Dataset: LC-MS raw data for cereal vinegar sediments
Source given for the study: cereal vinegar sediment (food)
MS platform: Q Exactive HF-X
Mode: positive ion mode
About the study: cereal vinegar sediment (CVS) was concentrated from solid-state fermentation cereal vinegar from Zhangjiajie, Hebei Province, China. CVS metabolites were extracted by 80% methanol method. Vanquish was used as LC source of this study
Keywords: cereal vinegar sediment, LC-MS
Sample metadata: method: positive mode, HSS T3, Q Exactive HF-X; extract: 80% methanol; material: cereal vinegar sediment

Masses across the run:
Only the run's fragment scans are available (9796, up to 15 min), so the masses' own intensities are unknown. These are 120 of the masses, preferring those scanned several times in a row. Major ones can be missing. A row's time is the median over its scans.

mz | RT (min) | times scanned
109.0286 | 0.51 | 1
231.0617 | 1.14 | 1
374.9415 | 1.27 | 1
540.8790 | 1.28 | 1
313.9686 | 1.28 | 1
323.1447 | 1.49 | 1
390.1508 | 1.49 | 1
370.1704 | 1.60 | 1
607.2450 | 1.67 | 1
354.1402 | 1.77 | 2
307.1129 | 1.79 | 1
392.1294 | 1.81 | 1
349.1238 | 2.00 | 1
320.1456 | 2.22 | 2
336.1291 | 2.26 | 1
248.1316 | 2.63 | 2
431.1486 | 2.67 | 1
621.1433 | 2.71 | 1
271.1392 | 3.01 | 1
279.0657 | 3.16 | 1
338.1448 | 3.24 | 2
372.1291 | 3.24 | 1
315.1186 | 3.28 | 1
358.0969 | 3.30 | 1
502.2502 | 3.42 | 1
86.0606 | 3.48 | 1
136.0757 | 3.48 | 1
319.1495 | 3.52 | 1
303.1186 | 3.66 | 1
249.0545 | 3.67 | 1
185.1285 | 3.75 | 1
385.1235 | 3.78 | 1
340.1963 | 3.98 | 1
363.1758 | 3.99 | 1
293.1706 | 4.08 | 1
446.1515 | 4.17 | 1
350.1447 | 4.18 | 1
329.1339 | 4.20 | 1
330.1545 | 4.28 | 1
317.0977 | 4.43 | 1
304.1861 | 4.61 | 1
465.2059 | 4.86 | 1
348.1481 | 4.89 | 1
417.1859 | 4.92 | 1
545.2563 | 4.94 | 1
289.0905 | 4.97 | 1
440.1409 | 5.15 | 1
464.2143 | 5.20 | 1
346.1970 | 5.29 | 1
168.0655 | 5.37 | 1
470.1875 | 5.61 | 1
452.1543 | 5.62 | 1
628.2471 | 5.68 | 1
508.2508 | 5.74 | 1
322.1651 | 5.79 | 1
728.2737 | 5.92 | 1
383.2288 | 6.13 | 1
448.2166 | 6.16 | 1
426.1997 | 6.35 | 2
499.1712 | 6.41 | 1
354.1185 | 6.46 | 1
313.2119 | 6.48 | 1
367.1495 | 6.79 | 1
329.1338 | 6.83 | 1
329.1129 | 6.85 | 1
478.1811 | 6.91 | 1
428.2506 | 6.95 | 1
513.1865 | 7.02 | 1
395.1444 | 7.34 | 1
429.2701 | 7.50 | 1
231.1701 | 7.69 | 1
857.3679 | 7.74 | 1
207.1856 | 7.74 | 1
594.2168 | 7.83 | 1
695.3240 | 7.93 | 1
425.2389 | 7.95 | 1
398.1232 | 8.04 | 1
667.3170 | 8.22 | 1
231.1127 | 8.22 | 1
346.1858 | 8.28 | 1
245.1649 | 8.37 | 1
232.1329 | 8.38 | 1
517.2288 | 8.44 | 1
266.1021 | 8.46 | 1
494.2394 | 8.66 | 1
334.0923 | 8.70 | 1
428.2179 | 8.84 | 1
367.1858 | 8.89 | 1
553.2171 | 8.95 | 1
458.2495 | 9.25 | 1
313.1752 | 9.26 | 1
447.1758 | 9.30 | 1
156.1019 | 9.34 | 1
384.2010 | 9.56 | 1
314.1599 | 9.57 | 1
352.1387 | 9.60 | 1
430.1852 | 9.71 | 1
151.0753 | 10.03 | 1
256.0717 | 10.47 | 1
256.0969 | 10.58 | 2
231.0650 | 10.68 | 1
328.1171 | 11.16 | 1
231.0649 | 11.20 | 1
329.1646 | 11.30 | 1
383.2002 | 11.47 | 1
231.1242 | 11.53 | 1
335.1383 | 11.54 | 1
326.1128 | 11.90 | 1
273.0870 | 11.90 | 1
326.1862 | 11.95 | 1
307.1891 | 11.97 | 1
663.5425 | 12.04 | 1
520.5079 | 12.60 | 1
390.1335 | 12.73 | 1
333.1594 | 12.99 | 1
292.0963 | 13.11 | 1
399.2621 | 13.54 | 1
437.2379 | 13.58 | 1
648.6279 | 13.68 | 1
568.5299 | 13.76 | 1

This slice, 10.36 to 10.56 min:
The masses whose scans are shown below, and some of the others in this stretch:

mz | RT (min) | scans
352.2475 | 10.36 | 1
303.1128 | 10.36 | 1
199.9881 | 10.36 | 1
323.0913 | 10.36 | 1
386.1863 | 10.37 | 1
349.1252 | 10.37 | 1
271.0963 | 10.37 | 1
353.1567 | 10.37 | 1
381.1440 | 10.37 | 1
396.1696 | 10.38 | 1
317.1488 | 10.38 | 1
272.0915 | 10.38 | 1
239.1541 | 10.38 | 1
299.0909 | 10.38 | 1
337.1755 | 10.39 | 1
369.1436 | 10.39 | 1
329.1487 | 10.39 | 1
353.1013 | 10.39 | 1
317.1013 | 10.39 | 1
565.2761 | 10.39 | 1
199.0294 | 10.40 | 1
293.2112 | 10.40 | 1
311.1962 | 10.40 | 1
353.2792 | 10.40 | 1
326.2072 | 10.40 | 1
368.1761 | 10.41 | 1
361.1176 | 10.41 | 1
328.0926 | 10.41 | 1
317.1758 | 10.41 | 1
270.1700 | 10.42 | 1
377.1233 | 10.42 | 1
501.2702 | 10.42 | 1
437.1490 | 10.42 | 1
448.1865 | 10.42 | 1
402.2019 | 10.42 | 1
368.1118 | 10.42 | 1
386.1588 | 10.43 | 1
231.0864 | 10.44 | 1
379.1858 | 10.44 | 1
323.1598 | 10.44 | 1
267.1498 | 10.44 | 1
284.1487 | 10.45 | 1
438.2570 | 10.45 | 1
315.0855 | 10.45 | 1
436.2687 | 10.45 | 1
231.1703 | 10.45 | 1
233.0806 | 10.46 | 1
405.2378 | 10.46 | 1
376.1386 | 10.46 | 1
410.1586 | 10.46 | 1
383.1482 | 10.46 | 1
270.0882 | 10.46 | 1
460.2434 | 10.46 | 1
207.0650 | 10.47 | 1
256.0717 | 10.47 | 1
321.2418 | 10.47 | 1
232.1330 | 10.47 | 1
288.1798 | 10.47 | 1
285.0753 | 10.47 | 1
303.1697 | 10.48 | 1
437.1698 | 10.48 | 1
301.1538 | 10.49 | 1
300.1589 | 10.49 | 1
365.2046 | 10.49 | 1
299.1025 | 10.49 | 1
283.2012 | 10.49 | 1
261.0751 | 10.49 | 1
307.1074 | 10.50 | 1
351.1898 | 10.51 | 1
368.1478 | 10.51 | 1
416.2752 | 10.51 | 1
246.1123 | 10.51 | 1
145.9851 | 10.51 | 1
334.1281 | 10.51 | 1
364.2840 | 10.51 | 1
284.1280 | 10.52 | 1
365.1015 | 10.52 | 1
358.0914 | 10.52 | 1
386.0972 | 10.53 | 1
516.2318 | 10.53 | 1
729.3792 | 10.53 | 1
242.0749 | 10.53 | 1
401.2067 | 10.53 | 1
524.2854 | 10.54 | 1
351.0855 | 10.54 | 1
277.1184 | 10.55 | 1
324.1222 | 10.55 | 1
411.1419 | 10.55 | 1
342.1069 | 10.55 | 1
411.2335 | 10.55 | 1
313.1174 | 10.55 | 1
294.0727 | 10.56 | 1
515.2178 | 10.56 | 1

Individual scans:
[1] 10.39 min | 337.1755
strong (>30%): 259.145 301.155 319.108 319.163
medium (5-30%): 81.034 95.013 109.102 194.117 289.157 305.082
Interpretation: Best ion formula, uncertain: C17H25N2O5+.
Peak assignments: 81.034 = C5H5O+; 95.013 = C5H3O2+; 109.102 = C8H13+; 194.117 = C11H16NO2+; 259.145 = C15H19N2O2+ (C2H6O3 lost); 289.157 = C16H21N2O3+ (CH4O2 lost); 301.155 = C17H21N2O3+ (2 H2O lost)

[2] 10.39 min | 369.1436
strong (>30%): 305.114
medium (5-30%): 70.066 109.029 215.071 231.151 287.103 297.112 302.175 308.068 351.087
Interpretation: Small ions: 109.029 C6H5O2+, 70.066 C4H8N+. Tentative formulas, best first: C20H21N2O5+, score 0.43.

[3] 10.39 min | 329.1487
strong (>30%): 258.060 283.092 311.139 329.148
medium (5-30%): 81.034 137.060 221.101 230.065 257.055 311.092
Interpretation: Neutral losses: H2O to 311.139. Small ions: 81.034 C5H5O+.

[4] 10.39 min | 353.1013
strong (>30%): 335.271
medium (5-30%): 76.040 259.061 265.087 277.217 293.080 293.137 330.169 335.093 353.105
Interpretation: Best ion formula, uncertain: C20H17O6+. The call may need more than this one scan.

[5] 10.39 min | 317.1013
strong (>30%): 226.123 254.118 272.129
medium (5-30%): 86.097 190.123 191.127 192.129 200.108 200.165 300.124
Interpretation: Small ions: 86.097 C5H12N+.

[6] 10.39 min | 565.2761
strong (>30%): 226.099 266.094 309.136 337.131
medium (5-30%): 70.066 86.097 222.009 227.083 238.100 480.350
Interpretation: Small ions: 86.097 C5H12N+, 70.066 C4H8N+. Commonly read as 70.066 (proline immonium), though other structures fit.

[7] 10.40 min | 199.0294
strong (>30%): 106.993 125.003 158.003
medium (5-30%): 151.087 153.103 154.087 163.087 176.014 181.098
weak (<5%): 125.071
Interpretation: No annotation.

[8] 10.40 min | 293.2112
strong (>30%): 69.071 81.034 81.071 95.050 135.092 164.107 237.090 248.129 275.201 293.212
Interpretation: Neutral losses: H2O to 275.201. Small ions: 95.050 C6H7O+, 81.071 C6H9+, 81.034 C5H5O+, 69.071 C5H9+.

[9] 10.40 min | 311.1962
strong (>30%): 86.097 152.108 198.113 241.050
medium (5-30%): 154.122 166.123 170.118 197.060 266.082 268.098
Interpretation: Best ion formula, uncertain: C16H27N2O4+.
Peak assignments: 86.097 = C5H12N+; 152.108 = C9H14NO+; 166.123 = C10H16NO+; 170.118 = C9H16NO2+; 198.113 = C10H16NO3+

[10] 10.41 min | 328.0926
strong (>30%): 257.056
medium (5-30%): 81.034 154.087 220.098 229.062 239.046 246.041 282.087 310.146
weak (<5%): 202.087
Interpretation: Level 4: C16H13N3O5 | [M+H]+.
Peak assignments: 81.034 = C5H5O+; 202.087 = C12H12NO2+; 229.062 = C12H9N2O3+ (C4H5NO2 lost); 239.046 = C13H7N2O3+ (C3H7NO2 lost); 246.041 = C12H8NO5+ (C4H6N2 lost); 257.056 = C13H9N2O4+ (C3H5NO lost)

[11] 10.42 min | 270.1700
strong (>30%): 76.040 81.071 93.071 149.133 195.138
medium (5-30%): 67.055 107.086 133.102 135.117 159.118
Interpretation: Ion formula C14H24NO4+; adduct and structure open.
Peak assignments: 67.055 = C5H7+; 76.040 = C2H6NO2+; 81.071 = C6H9+; 93.071 = C7H9+; 107.086 = C8H11+; 133.102 = C10H13+; 135.117 = C10H15+; 149.133 = C11H17+; 159.118 = C12H15+; 195.138 = C12H19O2+ (C2H5NO2 lost)

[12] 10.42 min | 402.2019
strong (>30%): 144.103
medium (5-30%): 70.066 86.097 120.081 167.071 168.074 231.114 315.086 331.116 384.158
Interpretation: Best ion formula, uncertain: C21H28N3O5+.
Peak assignments: 70.066 = C4H8N+; 86.097 = C5H12N+; 120.081 = C8H10N+; 144.103 = C7H14NO2+; 167.071 = C9H11O3+; 231.114 = C13H15N2O2+

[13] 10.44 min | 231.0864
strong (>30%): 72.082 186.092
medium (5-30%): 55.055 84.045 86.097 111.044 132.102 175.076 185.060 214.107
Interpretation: Small ions: 111.044 C6H7O2+, 84.045 C4H6NO+, 72.082 C4H10N+, 55.055 C4H7+.

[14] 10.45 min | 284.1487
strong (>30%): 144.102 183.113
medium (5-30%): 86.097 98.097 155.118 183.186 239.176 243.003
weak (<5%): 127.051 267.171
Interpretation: Small ions: 155.118 C8H15N2O+, 144.102 C7H14NO2+, 98.097 C6H12N+, 86.097 C5H12N+.

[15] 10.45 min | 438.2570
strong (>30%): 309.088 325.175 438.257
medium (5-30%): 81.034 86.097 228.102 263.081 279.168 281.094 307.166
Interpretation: Small ions: 86.097 C5H12N+, 81.034 C5H5O+.

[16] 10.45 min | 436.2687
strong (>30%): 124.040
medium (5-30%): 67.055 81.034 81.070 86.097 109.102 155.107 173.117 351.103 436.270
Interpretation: Tentative formulas, best first: C24H38NO6+, score 0.73. If C24H38NO6+: fragment formulas: 173.117 C9H17O3+, 155.107 C9H15O2+, 109.102 C8H13+, 81.070 C6H9+, 81.034 C5H5O+, 67.055 C5H7+.

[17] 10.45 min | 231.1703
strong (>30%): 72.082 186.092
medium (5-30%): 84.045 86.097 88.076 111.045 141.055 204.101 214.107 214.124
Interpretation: Likely formula C11H22N2O3 ([M+H]+, ion C11H23N2O3+). Likely class: Carboxylic acids and derivatives.
Peak assignments: 72.082 = C4H10N+; 84.045 = C4H6NO+; 86.097 = C5H12N+; 88.076 = C4H10NO+; 111.045 = C6H7O2+

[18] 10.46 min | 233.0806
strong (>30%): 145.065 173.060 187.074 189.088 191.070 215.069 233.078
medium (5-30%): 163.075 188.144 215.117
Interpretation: Neutral losses: C2H2O to 191.070, C2H4O2 to 173.060.

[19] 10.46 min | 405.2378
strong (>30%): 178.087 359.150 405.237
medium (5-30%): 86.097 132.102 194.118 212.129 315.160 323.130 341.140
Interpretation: Small ions: 132.102 C6H14NO2+, 86.097 C5H12N+.

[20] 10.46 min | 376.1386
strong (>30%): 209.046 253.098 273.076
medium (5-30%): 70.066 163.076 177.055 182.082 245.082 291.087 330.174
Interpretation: Best ion formula, uncertain: C19H22NO7+.
Peak assignments: 70.066 = C4H8N+; 163.076 = C10H11O2+; 177.055 = C10H9O3+; 182.082 = C9H12NO3+; 209.046 = C10H9O5+; 245.082 = C14H13O4+; 273.076 = C15H13O5+; 291.087 = C15H15O6+ (C4H7NO lost)

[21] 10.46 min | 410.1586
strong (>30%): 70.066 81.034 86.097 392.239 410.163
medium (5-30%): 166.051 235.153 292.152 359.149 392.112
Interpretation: Small ions: 86.097 C5H12N+, 81.034 C5H5O+, 70.066 C4H8N+. Commonly read as 86.097 (leucine or isoleucine immonium), 70.066 (proline immonium), though other structures fit.

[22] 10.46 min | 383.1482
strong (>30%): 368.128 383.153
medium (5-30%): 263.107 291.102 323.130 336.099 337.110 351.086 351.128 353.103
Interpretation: Likely metal adduct ion.

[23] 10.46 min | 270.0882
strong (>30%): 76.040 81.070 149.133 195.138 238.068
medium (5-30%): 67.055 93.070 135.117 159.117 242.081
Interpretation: Small ions: 149.133 C11H17+, 135.117 C10H15+, 93.070 C7H9+, 81.070 C6H9+, 76.040 C2H6NO2+, 67.055 C5H7+.

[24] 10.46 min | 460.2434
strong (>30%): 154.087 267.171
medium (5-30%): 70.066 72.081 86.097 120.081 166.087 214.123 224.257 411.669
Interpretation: Tentative formulas, best first: C24H34N3O6+, score 0.58. If right, neutral C24H33N3O6, [M+H]+. If C24H34N3O6+: assigned product ions: 267.171 C14H23N2O3+, 214.123 C14H16NO+, 166.087 C9H12NO2+, 154.087 C8H12NO2+, 120.081 C8H10N+, 86.097 C5H12N+, 72.081 C4H10N+, 70.066 C4H8N+.

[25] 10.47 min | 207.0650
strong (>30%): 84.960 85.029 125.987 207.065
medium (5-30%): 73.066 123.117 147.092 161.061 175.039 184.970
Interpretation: Neutral losses: CH4O to 175.039, CH2O2 to 161.061. Small ions: 85.029 C4H5O2+, 73.066 C4H9O+.

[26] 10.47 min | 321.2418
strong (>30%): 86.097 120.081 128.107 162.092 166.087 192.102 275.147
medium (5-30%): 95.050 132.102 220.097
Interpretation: Small ions: 128.107 C7H14NO+, 120.081 C8H10N+, 95.050 C6H7O+, 86.097 C5H12N+. Commonly read as 120.081 (phenylalanine immonium), 86.097 (leucine or isoleucine immonium), though other structures fit.

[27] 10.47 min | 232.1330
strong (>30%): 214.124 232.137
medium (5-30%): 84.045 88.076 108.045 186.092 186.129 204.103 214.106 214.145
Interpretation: Neutral losses: H2O to 214.124, C2H4 to 204.103, CH2O2 to 186.129, C2H6O to 186.092. Small ions: 108.045 C6H6NO+, 88.076 C4H10NO+, 84.045 C4H6NO+. Commonly read as 84.045 (glutamate or glutamine fragment), though other structures fit.

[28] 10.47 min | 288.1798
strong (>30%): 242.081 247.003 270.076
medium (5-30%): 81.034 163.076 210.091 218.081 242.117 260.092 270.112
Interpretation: Small ions: 81.034 C5H5O+.

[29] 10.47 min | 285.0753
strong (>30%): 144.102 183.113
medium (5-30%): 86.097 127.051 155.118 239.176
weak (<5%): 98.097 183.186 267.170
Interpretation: Small ions: 127.051 C5H7N2O2+, 86.097 C5H12N+.

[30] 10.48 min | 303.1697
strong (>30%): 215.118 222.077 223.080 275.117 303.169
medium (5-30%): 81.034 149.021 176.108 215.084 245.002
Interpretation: Small ions: 81.034 C5H5O+.

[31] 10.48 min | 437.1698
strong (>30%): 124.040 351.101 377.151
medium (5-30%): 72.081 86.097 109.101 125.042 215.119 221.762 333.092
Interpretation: Neutral losses: C2H4O2 to 377.151. Small ions: 124.040 C6H6NO2+, 109.101 C8H13+, 86.097 C5H12N+, 72.081 C4H10N+. Commonly read as 86.097 (leucine or isoleucine immonium), though other structures fit. Tentative formulas, best first: C16H29N4O8S+, score 0.15.

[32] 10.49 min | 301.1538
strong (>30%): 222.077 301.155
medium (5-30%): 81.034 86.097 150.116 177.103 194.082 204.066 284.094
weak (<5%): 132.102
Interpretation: Small ions: 86.097 C5H12N+, 81.034 C5H5O+.

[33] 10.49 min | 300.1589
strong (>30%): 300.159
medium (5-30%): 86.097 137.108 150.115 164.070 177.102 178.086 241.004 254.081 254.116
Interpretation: Small ions: 137.108 C8H13N2+, 86.097 C5H12N+. Commonly read as 86.097 (leucine or isoleucine immonium), though other structures fit.

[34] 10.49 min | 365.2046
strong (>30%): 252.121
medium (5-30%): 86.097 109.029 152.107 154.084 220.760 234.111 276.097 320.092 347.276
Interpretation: Small ions: 109.029 C6H5O2+, 86.097 C5H12N+.

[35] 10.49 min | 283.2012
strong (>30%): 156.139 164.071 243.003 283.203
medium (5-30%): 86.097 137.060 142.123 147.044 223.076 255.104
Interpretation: Best ion formula, uncertain: C15H27N2O3+. This scan alone may not settle the call.

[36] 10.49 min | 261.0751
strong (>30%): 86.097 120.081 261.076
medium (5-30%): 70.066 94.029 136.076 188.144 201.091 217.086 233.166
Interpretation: Neutral losses: CO2 to 217.086. Small ions: 94.029 C5H4NO+, 86.097 C5H12N+, 70.066 C4H8N+. Commonly read as 86.097 (leucine or isoleucine immonium), 70.066 (proline immonium), though other structures fit.

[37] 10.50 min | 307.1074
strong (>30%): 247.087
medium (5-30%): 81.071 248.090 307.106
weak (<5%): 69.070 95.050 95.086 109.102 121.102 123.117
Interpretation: Best ion formula, uncertain: C18H15N2O3+. The call may need more than this one scan.
Peak assignments: 81.071 = C6H9+; 247.087 = C16H11N2O+ (C2H4O2 lost); 307.106 = C18H15N2O3+ (precursor)

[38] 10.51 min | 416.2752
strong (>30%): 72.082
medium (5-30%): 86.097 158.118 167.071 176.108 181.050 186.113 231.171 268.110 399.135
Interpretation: Small ions: 158.118 C8H16NO2+, 86.097 C5H12N+, 72.082 C4H10N+. Commonly read as 86.097 (leucine or isoleucine immonium), though other structures fit. Tentative formulas, best first: C20H38N3O6+, score 0.30.

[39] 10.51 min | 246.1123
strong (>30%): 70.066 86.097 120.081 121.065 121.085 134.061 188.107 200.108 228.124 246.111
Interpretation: Ion formula C14H16NO3+; adduct and structure open.
Peak assignments: 70.066 = C4H8N+; 120.081 = C8H10N+; 121.065 = C8H9O+; 134.061 = C8H8NO+; 188.107 = C12H14NO+ (C2H2O2 lost); 200.108 = C13H14NO+ (CH2O2 lost); 246.111 = C14H16NO3+ (precursor)

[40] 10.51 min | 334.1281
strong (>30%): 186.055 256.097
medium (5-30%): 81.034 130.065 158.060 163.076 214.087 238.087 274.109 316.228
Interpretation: Ion formula C17H20NO6+; adduct and structure open.
Peak assignments: 81.034 = C5H5O+; 130.065 = C9H8N+; 158.060 = C10H8NO+; 163.076 = C10H11O2+; 186.055 = C11H8NO2+; 214.087 = C13H12NO2+; 238.087 = C15H12NO2+; 256.097 = C15H14NO3+ (C2H6O3 lost); 274.109 = C15H16NO4+ (C2H4O2 lost)

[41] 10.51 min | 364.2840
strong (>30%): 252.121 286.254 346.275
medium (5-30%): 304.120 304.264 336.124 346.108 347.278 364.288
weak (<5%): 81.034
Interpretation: Likely formula C22H37NO3 ([M+H]+, ion C22H38NO3+).
Peak assignments: 81.034 = C5H5O+; 286.254 = C20H32N+ (C2H6O3 lost); 304.264 = C20H34NO+ (C2H4O2 lost); 346.275 = C22H36NO2+ (H2O lost); 364.288 = C22H38NO3+ (precursor)

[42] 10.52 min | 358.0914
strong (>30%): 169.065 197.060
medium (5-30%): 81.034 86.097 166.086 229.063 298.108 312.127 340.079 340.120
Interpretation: Ion C18H16NO7+; neutral C18H15NO7, RDBE 12; structure open.
Peak assignments: 81.034 = C5H5O+; 169.065 = C12H9O+; 197.060 = C13H9O2+

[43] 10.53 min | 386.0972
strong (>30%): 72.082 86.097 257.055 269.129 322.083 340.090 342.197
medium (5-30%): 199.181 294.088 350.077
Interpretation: Neutral losses: CH2O2 + H2O to 322.083, C5H7NO3 to 257.055. Small ions: 86.097 C5H12N+, 72.082 C4H10N+. Commonly read as 86.097 (leucine or isoleucine immonium), though other structures fit.

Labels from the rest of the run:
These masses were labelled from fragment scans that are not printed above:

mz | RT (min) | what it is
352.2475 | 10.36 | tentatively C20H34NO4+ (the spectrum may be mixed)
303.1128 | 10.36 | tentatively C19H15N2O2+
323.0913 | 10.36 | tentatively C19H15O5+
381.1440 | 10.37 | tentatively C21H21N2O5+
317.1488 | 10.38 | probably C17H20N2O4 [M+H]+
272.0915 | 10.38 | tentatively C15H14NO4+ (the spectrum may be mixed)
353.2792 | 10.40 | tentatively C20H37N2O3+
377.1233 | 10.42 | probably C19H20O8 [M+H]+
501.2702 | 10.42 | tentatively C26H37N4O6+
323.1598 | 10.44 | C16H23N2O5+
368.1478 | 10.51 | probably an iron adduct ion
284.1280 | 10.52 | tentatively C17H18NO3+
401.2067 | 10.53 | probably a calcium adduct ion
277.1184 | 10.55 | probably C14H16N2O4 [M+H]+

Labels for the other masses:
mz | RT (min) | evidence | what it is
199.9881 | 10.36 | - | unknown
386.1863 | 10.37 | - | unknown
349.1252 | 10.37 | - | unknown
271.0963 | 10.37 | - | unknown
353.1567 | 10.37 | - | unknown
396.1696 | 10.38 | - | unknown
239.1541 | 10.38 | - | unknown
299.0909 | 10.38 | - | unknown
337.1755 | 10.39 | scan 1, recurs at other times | tentatively C17H25N2O5+ (perhaps background, or a peak's tail)
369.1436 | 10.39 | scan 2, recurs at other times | unknown (perhaps background, or a peak's tail)
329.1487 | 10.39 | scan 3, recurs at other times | unknown (perhaps background, or a peak's tail)
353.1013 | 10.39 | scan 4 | tentatively C20H17O6+
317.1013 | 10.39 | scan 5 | unknown
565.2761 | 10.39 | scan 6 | unknown
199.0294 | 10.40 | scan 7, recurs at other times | unknown (perhaps background, or a peak's tail)
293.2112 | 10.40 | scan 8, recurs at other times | unknown (perhaps background, or a peak's tail)
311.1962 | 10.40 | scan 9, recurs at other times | tentatively C16H27N2O4+ (perhaps background, or a peak's tail)
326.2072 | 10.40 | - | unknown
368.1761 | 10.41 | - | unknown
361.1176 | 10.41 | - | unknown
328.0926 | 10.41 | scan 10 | probably C16H13N3O5 [M+H]+
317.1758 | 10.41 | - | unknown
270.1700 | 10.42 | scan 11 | C14H24NO4+
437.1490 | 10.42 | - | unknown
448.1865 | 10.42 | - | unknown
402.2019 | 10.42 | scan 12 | tentatively C21H28N3O5+
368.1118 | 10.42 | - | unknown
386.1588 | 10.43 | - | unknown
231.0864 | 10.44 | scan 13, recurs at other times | unknown (perhaps background, or a peak's tail)
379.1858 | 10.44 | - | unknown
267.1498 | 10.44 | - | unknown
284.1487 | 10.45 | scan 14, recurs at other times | unknown (perhaps background, or a peak's tail)
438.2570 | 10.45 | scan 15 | unknown
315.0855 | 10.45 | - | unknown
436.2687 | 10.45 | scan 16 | unknown
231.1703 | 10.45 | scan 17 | probably C11H22N2O3 [M+H]+
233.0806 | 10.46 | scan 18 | unknown
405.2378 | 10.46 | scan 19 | unknown
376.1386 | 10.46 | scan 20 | tentatively C19H22NO7+
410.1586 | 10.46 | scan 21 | unknown
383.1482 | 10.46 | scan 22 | probably a metal adduct ion
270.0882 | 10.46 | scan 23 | unknown
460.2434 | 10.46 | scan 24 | unknown
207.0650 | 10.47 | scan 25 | unknown
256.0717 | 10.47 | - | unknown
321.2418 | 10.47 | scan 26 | unknown
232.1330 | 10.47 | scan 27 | unknown
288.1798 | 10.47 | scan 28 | unknown
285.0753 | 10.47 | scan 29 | unknown
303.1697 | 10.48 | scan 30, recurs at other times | unknown (perhaps background, or a peak's tail)
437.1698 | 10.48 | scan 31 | unknown
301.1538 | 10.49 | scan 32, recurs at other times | unknown (perhaps background, or a peak's tail)
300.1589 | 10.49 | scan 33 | unknown
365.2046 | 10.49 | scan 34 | unknown
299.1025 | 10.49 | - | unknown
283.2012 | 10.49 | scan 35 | tentatively C15H27N2O3+
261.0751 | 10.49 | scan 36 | unknown
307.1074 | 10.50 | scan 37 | tentatively C18H15N2O3+
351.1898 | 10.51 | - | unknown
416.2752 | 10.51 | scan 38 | unknown
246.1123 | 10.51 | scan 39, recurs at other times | C14H16NO3+ (perhaps background, or a peak's tail)
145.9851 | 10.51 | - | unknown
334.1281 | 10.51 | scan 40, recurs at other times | C17H20NO6+ (perhaps background, or a peak's tail)
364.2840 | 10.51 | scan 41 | probably C22H37NO3 [M+H]+
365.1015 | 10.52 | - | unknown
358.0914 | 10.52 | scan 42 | C18H16NO7+
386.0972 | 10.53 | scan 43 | unknown
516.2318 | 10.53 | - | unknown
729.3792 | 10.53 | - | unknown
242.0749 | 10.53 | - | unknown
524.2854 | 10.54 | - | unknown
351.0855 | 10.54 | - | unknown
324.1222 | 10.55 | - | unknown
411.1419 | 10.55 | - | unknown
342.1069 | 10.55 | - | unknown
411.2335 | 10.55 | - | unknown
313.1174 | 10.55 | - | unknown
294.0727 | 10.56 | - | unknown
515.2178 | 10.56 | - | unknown